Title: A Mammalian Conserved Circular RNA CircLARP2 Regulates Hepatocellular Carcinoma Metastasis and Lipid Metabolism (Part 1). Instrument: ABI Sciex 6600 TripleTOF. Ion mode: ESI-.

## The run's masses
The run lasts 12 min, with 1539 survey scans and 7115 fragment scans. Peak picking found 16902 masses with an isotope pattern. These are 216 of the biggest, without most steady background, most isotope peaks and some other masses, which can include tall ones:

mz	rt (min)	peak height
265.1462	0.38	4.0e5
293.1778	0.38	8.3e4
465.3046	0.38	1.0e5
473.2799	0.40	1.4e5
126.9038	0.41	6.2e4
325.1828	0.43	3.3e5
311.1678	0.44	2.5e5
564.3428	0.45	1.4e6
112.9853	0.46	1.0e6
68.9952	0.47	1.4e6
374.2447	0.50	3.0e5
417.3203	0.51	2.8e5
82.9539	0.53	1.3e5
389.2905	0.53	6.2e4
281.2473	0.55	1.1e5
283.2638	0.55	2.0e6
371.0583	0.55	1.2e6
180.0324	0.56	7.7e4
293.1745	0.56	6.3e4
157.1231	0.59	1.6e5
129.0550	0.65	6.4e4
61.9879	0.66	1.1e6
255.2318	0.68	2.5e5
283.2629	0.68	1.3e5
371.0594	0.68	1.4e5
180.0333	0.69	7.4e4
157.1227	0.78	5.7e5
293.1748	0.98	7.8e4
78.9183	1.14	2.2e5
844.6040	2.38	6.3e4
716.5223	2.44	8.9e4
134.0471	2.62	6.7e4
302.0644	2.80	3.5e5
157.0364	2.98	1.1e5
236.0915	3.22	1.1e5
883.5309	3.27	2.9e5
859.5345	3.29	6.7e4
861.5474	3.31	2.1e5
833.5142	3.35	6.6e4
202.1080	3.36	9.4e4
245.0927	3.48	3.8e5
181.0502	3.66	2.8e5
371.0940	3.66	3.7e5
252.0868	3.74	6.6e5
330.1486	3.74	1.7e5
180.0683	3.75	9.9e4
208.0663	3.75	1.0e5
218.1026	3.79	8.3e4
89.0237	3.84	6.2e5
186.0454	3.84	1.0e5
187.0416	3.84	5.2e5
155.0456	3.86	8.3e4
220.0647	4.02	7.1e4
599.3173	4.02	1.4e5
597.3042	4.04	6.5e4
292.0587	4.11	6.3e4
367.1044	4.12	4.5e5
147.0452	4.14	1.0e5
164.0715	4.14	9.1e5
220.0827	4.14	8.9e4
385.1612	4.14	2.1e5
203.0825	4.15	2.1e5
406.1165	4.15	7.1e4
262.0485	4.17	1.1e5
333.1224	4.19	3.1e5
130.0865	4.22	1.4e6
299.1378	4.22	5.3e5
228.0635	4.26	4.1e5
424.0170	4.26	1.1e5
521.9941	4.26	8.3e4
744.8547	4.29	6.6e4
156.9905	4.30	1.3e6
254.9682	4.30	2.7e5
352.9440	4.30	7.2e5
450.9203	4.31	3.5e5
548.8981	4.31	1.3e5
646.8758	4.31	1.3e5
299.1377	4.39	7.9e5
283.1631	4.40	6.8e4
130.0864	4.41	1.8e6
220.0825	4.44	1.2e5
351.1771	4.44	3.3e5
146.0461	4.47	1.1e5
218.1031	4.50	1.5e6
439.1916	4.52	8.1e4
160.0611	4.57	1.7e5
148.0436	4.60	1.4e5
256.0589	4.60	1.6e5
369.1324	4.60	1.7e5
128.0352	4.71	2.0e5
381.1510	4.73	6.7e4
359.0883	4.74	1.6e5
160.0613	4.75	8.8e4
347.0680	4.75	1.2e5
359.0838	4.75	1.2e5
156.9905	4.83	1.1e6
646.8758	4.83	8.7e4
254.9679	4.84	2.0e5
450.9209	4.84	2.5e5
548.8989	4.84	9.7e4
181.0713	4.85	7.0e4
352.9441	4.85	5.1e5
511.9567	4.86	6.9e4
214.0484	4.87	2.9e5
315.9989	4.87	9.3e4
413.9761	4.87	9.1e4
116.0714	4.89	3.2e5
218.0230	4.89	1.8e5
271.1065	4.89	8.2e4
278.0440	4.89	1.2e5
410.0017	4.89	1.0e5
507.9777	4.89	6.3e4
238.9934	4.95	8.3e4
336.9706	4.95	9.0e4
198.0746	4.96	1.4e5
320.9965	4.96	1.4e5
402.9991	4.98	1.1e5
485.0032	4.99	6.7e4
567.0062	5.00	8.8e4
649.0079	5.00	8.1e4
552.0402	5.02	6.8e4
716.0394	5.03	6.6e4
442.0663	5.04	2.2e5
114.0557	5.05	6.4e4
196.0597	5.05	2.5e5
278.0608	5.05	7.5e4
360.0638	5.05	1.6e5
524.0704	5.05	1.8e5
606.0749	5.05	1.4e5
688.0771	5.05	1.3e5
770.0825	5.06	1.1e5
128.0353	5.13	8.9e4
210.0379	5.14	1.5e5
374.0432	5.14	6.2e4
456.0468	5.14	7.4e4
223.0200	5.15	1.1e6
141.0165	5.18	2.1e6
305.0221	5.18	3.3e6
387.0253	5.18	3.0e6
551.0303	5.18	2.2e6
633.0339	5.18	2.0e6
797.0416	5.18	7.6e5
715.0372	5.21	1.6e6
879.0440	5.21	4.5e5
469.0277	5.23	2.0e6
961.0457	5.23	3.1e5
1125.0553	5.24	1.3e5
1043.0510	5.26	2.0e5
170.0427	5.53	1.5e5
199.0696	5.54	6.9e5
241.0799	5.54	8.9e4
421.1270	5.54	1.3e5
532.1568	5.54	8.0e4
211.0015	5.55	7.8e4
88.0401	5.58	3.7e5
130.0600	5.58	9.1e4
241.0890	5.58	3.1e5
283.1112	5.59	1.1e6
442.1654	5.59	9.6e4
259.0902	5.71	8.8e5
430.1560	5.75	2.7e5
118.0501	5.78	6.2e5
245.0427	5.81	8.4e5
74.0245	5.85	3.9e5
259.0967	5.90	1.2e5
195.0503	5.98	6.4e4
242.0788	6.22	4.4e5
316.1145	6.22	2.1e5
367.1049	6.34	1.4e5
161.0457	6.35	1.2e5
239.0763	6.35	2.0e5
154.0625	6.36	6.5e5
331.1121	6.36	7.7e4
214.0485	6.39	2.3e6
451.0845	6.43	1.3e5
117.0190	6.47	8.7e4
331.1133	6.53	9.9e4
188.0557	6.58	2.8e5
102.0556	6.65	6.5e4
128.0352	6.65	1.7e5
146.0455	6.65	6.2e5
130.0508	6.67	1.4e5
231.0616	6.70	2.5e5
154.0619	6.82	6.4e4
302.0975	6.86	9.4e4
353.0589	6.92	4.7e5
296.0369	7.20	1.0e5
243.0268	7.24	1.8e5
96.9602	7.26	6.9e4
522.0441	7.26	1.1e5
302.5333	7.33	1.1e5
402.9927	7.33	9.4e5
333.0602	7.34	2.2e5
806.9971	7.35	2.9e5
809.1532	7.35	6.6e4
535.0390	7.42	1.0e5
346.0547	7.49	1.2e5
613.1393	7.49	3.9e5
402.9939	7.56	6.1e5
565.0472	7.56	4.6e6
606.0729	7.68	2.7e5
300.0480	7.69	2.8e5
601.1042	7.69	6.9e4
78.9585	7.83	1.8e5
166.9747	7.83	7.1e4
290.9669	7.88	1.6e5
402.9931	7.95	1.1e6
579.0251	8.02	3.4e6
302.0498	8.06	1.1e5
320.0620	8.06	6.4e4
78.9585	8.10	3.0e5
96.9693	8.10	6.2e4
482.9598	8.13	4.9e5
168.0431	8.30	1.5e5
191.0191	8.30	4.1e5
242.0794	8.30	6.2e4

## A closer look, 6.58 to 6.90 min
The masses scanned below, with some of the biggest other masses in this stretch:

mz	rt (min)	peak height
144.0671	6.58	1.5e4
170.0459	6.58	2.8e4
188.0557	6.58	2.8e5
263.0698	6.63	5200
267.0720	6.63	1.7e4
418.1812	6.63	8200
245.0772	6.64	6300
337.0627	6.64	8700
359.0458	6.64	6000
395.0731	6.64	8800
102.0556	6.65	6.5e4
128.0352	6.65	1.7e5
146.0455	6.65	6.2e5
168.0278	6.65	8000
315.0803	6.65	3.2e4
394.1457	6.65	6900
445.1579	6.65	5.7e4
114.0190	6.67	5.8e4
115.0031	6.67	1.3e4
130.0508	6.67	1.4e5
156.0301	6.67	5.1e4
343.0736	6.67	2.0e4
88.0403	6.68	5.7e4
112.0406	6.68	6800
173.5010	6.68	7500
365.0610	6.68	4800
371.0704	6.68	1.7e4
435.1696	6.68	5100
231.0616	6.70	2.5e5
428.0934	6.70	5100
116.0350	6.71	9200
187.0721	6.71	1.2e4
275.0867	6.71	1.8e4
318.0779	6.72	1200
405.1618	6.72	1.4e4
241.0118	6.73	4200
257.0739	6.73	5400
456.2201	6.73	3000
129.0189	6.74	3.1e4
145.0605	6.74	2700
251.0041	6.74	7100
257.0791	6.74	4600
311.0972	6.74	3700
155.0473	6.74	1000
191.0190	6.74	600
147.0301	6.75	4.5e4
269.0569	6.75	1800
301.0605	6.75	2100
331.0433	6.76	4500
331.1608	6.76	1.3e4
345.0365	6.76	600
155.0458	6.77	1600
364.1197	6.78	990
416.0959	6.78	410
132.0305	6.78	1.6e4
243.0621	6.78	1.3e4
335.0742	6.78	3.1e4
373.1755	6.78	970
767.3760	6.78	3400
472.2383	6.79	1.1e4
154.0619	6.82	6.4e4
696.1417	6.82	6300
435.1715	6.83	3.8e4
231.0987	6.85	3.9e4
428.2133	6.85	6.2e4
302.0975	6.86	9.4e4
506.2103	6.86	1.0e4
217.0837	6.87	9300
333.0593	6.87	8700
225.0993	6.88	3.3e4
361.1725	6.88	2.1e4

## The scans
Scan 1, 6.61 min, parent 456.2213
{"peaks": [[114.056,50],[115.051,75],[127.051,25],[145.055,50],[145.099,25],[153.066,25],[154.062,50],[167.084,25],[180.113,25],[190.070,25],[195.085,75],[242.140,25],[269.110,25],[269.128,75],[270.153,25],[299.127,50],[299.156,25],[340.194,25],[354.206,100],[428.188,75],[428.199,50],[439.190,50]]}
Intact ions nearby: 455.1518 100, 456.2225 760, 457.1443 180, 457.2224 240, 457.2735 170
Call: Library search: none. Formula: undetermined. Losses from the precursor: C2H4 to 428.188. By mass alone: 114.056 C5H8NO2-.

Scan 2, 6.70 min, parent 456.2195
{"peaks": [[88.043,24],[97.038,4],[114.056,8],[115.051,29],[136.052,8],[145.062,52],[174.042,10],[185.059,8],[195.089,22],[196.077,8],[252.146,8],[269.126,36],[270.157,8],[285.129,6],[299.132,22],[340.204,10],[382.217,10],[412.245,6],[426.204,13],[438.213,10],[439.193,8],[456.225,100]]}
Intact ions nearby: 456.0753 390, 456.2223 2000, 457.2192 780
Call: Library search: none. Formula candidates: C17H34N3O11-, score 0.83; C21H34N3O6S-, score 0.11. If right, neutral C17H35N3O11, [M-H]-. Assuming C17H34N3O11-: fragments: 439.193 C17H31N2O11-, 438.213 C17H32N3O10-, 382.217 C15H32N3O8-, 285.129 C9H21N2O8-, 270.157 C10H24NO7-, 269.126 C10H21O8-, 252.146 C10H22NO6-, 196.077 C13H10NO-, 195.089 C7H15O6-, 174.042 C6H8NO5-, 145.062 C5H9N2O3-, 136.052 C6H6N3O-, 115.051 C4H7N2O2-, 114.056 C5H8NO2-. Losses from the precursor: NH3 to 439.193, C2H2O3 to 382.217.

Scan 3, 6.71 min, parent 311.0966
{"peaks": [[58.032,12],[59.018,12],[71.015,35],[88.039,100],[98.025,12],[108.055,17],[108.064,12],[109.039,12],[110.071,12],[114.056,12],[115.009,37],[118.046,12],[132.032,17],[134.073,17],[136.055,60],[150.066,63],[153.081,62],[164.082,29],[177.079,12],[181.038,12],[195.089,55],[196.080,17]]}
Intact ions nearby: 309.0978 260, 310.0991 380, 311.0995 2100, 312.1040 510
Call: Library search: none. Formula: undetermined. By mass alone: 114.056 C5H8NO2-, 98.025 C4H4NO2-, 71.015 C3H3O2-.

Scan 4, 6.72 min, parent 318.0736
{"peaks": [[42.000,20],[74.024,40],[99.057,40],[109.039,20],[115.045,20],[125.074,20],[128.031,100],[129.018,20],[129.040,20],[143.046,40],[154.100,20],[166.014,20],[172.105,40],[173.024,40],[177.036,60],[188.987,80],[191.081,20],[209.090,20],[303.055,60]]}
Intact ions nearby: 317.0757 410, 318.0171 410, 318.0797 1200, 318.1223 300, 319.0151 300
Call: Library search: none. Formula: undetermined. By mass alone: 99.057 C4H7N2O-, 74.024 C2H4NO2-. Often a marker: 74.024 (glycinate); isomers are possible.

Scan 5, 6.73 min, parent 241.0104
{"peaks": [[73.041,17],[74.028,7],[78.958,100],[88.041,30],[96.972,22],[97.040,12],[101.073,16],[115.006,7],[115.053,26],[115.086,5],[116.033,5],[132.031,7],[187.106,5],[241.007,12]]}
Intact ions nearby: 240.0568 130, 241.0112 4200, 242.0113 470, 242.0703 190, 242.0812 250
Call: Composition C6H10O8P-; not identified further. A better scan would help confirm this.

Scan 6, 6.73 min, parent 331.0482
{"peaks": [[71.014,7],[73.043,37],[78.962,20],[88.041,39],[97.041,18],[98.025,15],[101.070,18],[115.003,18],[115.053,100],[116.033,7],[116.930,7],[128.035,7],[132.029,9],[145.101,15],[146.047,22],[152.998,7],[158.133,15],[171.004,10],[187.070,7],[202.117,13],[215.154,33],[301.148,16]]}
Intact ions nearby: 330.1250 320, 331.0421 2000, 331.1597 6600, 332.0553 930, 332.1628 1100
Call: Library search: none. Formula: undetermined. By mass alone: 115.003 C4H3O4-, 98.025 C4H4NO2-, 97.041 C4H5N2O-, 88.041 C3H6NO2-, 71.014 C3H3O2-.

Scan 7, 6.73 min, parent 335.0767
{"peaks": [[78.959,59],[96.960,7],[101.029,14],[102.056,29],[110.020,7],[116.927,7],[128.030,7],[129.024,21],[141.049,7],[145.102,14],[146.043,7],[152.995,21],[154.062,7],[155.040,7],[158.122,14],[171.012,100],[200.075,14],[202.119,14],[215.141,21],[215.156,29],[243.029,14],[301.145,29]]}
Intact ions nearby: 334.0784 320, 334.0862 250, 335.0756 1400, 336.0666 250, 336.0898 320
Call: Best ion formula, uncertain: C9H20O11P-. A better scan would help confirm this. Some main peaks are unassigned, so the spectrum may be mixed.

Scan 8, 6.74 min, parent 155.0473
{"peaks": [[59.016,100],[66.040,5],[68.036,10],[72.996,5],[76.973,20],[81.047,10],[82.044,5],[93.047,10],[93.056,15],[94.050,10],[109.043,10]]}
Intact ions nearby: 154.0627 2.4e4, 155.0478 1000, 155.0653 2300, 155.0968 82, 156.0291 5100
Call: Best ion formula, uncertain: C6H7N2O3-. Another ion of the same compound would help confirm this. Some main peaks are unassigned, so the spectrum may be mixed. The spectrum may be mixed.

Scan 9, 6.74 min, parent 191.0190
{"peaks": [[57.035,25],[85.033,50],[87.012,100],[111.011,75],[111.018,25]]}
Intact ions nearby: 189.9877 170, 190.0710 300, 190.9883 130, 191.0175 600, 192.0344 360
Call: Composition C6H7O7-; not identified further. Some main peaks are unassigned, so the spectrum may be mixed.

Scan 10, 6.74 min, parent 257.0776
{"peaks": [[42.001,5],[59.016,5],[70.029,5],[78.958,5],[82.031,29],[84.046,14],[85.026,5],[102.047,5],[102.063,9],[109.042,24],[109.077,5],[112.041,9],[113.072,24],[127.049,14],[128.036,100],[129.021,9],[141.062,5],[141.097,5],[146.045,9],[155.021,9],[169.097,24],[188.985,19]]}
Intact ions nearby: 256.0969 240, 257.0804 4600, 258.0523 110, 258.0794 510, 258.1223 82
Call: Composition C10H13N2O6-; not identified further. Likely class: Carboxylic acids and derivatives. A better scan would help confirm this.
Fragment ions: m/z 70.029 C3H4NO-; m/z 84.046 C4H6NO-; m/z 109.042 C5H5N2O-; m/z 109.077 C6H9N2-; m/z 112.041 C5H6NO2-; m/z 113.072 C5H9N2O-; m/z 128.036 C5H6NO3-; m/z 146.045 C5H8NO4-; m/z 169.097 C8H13N2O2- (loss of C2O4)

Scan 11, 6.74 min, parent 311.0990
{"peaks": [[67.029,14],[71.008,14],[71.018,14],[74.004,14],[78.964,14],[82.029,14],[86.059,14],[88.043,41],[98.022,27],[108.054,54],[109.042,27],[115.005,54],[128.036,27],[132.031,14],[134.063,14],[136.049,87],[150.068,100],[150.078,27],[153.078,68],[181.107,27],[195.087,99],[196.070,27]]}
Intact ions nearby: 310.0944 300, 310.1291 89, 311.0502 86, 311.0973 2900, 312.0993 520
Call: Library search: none. Formula candidates: C12H15N4O6-, score 0.47. By mass alone: 67.029 C3H3N2-.

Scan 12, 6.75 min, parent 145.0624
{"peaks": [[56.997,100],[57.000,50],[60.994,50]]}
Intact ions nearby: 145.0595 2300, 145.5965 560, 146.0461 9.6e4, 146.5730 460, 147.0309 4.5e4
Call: Best ion formula, uncertain: C5H9N2O3-. Some main peaks are unassigned, so the spectrum may be mixed.

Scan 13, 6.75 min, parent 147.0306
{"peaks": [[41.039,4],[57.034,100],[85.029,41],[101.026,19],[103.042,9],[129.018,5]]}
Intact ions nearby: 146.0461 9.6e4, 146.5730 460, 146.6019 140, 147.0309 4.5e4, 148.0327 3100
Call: Composition C5H7O5-; not identified further. A better scan would help confirm this.
Fragment ions: m/z 41.039 C3H5-; m/z 57.034 C3H5O- (loss of C2H2O4); m/z 85.029 C4H5O2- (loss of CH2O3)

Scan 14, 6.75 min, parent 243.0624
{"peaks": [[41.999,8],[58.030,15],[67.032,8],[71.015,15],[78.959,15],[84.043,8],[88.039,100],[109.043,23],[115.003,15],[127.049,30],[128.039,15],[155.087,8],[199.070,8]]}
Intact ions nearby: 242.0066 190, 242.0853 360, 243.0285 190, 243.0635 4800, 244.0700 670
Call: Ion C9H11N2O6-, likely [M-H]- of C9H12N2O6; structure open.

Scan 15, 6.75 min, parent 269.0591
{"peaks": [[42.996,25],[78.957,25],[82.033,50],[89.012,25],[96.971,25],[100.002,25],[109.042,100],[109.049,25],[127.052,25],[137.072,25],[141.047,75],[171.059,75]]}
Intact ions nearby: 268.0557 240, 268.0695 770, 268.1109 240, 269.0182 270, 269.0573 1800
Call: [M-H]- of C11H14N2O4S; best candidate, uncertain: O=C(CC1CCS(=O)(=O)C1)Nc1ccc[nH]c1=O.
Structure candidates for C11H14N2O4S [M-H]-, most likely first: 66% O=C(CC1CCS(=O)(=O)C1)Nc1ccc[nH]c1=O; 34% other
Fragment ions: m/z 109.042 C5H5N2O-; m/z 127.052 C5H7N2O2-; m/z 137.072 C7H9N2O-; m/z 141.047 C9H5N2-; m/z 171.059 C7H11N2OS- (loss of C4H2O3)

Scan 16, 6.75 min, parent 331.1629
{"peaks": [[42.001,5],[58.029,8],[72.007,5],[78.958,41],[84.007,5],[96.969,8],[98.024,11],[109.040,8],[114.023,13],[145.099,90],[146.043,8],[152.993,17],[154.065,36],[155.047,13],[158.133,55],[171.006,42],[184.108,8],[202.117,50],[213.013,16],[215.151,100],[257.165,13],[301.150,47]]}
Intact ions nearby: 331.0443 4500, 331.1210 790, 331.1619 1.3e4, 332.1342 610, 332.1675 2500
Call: Ion C13H23N4O6-, likely [M-H]- of C13H24N4O6; structure open. Likely class: Polypeptides.
Structure candidates for C13H24N4O6 [M-H]-, most likely first: 5% CC(=O)NCC(=O)NC(CO)C(=O)NC(CCCCN)C(=O)O (in silico); 5% CC(=O)NC(CO)C(=O)NCC(=O)NC(CCCCN)C(=O)O (in silico); 90% other
Fragment ions: m/z 58.029 C2H4NO-; m/z 109.040 C5H5N2O-; m/z 145.099 C6H13N2O2-; m/z 154.065 C11H8N-; m/z 155.047 C6H7N2O3-; m/z 171.006 C5H3N2O5-; m/z 184.108 C8H14N3O2-; m/z 215.151 C9H19N4O2-; m/z 301.150 C12H21N4O5- (loss of CH2O)

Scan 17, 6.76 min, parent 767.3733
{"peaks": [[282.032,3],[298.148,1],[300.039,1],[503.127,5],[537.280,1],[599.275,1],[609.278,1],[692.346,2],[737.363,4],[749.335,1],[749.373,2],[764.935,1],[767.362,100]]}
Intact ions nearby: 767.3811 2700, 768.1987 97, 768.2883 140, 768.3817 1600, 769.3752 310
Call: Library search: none. Formula: undetermined. Losses from the precursor: CH2O to 737.363, C2H5NO2 to 692.346.

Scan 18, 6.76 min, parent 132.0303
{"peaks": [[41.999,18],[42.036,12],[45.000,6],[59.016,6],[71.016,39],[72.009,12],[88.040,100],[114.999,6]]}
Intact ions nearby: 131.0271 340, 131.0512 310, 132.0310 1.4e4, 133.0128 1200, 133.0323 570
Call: Composition C4H6NO4-; not identified further.
Fragment ions: m/z 41.999 CNO- (loss of C3H6O3); m/z 42.036 C2H4N- (loss of C2H2O4); m/z 72.009 C2H2NO2- (loss of C2H4O2); m/z 88.040 C3H6NO2- (loss of CO2)

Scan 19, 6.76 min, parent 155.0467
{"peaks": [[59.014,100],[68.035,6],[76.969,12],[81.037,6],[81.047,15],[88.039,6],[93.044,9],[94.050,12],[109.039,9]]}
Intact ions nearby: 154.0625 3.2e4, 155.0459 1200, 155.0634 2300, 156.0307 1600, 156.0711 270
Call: Elutes with scan 16, which has this ion among its fragments, so it may be a piece formed before the scan. From this scan alone: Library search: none. Formula candidates: C6H7N2O3-, score 0.87; C4H12O4P-, score 0.11. Assuming C6H7N2O3-: peaks explained: 81.047 C4H5N2-, 59.014 C2H3O2-. The spectrum may be mixed.

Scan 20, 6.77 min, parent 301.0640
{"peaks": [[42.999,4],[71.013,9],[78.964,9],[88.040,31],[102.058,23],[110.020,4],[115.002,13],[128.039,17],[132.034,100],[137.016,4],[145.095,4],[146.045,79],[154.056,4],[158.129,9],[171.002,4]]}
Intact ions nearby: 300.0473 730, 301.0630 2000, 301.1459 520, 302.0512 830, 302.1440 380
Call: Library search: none. Formula: undetermined. By mass alone: 88.040 C3H6NO2-, 71.013 C3H3O2-.

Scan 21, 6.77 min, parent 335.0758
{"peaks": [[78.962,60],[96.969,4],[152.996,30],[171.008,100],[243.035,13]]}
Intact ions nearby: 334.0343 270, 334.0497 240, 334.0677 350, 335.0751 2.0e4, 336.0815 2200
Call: Ion C9H20O11P-, likely [M-H]- of C9H21O11P; structure open.
Structure candidates for C9H21O11P [M-H]-, most likely first: 16% O=P(O)(OCC(O)CO)OCC(O)C(O)C(O)C(O)CO (in silico); 84% other
Fragment ions: m/z 96.969 H2O4P-; m/z 152.996 C3H6O5P-; m/z 171.008 C3H8O6P-

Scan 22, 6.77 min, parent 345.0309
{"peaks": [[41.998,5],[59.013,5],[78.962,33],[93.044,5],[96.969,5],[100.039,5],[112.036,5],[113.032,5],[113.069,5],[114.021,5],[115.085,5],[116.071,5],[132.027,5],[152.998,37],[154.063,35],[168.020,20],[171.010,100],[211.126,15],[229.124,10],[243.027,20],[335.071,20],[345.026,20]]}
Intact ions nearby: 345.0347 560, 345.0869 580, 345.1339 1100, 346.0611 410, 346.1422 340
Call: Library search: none. Formula: undetermined. By mass alone: 116.071 C5H10NO2-, 59.013 C2H3O2-.

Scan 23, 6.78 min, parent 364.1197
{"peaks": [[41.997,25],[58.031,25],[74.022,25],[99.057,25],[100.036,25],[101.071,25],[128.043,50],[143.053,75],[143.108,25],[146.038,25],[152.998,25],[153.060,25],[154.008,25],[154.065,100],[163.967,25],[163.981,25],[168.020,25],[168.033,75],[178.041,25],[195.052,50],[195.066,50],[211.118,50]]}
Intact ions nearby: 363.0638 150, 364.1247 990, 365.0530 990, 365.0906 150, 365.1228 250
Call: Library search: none. Formula: undetermined. By mass alone: 101.071 C4H9N2O-, 99.057 C4H7N2O-.

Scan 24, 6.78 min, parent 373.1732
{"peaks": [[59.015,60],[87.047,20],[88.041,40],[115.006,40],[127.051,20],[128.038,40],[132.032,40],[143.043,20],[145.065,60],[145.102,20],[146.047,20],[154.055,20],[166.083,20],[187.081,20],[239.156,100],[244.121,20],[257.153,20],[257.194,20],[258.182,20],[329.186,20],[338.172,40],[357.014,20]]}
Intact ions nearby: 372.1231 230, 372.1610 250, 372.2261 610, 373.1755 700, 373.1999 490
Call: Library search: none. Formula: undetermined. By mass alone: 145.102 C11H13-, 88.041 C3H6NO2-, 59.015 C2H3O2-. The spectrum may be mixed.

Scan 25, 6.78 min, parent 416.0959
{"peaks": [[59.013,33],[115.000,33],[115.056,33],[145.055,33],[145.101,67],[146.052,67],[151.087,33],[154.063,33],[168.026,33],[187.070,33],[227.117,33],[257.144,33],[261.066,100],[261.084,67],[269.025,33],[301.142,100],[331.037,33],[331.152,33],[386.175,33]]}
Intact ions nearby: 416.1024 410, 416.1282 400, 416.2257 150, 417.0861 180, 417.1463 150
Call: Ion C13H17F3N3O9-, likely [M+CF3COO]- of C11H17N3O7; structure open. Another ion of the same compound would help confirm this.
Fragment ions: m/z 151.087 C8H11N2O-; m/z 261.084 C11H12F3N2O2-

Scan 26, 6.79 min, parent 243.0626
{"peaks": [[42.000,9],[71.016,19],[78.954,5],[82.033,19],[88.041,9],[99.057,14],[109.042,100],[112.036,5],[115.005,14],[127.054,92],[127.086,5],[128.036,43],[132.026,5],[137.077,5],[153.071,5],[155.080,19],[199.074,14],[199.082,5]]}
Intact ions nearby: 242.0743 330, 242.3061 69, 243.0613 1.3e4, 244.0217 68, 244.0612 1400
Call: Tentatively PyroGlu-Asp, O=C(O)CC(NC(=O)C1CCC(=O)N1)C(=O)O or a related isomer (C9H12N2O6, [M-H]-).
Fragment ions: m/z 42.000 CNO-; m/z 88.041 C3H6NO2-; m/z 99.057 C4H7N2O-; m/z 109.042 C5H5N2O-; m/z 115.005 C4H3O4-; m/z 128.036 C5H6NO3-; m/z 199.074 C8H11N2O4- (loss of CO2)

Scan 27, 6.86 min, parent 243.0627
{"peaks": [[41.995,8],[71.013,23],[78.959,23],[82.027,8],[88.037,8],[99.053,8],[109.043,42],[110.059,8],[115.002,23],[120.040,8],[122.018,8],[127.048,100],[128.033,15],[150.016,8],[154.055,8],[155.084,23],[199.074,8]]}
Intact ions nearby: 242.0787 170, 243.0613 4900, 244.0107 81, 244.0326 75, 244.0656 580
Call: Composition C9H11N2O6-; not identified further. A better scan would help confirm this.

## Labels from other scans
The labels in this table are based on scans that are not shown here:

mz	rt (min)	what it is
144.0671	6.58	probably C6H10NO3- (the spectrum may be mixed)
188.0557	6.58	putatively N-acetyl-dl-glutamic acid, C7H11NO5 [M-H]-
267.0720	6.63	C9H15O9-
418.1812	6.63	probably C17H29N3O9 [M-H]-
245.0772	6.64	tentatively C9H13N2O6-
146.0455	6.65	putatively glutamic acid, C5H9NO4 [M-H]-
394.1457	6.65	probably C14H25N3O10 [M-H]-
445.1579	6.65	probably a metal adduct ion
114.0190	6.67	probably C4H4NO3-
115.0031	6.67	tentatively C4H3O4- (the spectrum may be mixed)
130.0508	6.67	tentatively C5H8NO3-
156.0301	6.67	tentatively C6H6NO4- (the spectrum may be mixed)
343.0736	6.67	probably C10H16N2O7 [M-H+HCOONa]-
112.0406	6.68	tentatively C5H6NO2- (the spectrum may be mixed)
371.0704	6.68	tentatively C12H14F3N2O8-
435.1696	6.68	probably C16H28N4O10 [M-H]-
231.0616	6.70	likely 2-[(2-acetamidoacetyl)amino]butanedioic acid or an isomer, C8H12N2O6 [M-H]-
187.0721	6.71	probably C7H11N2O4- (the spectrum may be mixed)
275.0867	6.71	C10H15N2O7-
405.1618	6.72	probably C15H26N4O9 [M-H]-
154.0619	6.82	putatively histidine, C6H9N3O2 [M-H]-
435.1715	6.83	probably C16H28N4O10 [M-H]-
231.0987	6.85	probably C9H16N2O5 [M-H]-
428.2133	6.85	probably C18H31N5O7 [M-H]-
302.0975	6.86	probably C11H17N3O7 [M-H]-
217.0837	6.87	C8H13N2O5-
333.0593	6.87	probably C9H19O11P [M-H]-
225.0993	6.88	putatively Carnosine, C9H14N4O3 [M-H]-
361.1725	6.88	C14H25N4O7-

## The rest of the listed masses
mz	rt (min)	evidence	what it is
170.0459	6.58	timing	probably [M-H-H2O]- of the molecule that gives 188.0557 (putatively N-acetyl-dl-glutamic acid)
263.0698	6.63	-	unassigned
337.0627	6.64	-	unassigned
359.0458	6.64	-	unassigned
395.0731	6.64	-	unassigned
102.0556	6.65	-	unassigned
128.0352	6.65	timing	probably [M-H-H2O]- of the molecule that gives 146.0455 (putatively glutamic acid)
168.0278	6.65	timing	probably [M+Na-2H]- of the molecule that gives 146.0455 (putatively glutamic acid)
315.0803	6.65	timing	probably [2M+Na-2H]- of the molecule that gives 146.0455 (putatively glutamic acid)
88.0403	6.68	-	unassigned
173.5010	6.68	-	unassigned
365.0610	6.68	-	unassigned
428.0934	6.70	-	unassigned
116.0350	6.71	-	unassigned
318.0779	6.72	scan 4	unassigned
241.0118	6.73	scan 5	probably C6H10O8P-
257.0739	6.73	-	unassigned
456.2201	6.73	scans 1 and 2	unassigned
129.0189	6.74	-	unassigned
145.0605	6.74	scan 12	tentatively C5H9N2O3- (the spectrum may be mixed)
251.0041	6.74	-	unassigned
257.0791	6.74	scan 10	probably C10H13N2O6-
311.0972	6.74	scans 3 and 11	unassigned
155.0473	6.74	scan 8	tentatively C6H7N2O3- (the spectrum may be mixed)
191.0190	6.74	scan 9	probably C6H7O7- (the spectrum may be mixed)
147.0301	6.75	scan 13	probably C5H7O5-
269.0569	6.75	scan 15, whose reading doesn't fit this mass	unassigned
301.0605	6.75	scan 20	unassigned
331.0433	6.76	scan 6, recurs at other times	unassigned (perhaps background, or a peak's tail)
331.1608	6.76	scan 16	probably C13H24N4O6 [M-H]-
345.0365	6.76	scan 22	unassigned
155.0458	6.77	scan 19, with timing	probably an in-source fragment of the molecule that gives 331.1608 (C13H24N4O6)
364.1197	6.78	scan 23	unassigned
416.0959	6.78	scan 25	probably C11H17N3O7 [M+CF3COO]-
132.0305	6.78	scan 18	C4H6NO4-
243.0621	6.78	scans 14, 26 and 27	tentatively PyroGlu-Asp or an isomer, C9H12N2O6 [M-H]-
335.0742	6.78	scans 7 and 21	probably C9H21O11P [M-H]-
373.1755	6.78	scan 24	unassigned
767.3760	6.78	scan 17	unassigned
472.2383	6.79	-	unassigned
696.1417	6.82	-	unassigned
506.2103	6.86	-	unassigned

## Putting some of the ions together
- At 6.58 min, 2 masses probably come from one molecule, putatively N-acetyl-dl-glutamic acid (C7H11NO5): 188.0557 [M-H]- and 170.0459 [M-H-H2O]-.
- At 6.65 min, 4 masses probably come from one molecule, putatively glutamic acid (C5H9NO4): 146.0455 [M-H]-, 168.0278 [M+Na-2H]-, 128.0352 [M-H-H2O]- and 315.0803 [2M+Na-2H]-.
- At 6.76 min, 2 masses probably come from one molecule, C13H24N4O6: 331.1608 [M-H]- and 155.0458 fragment.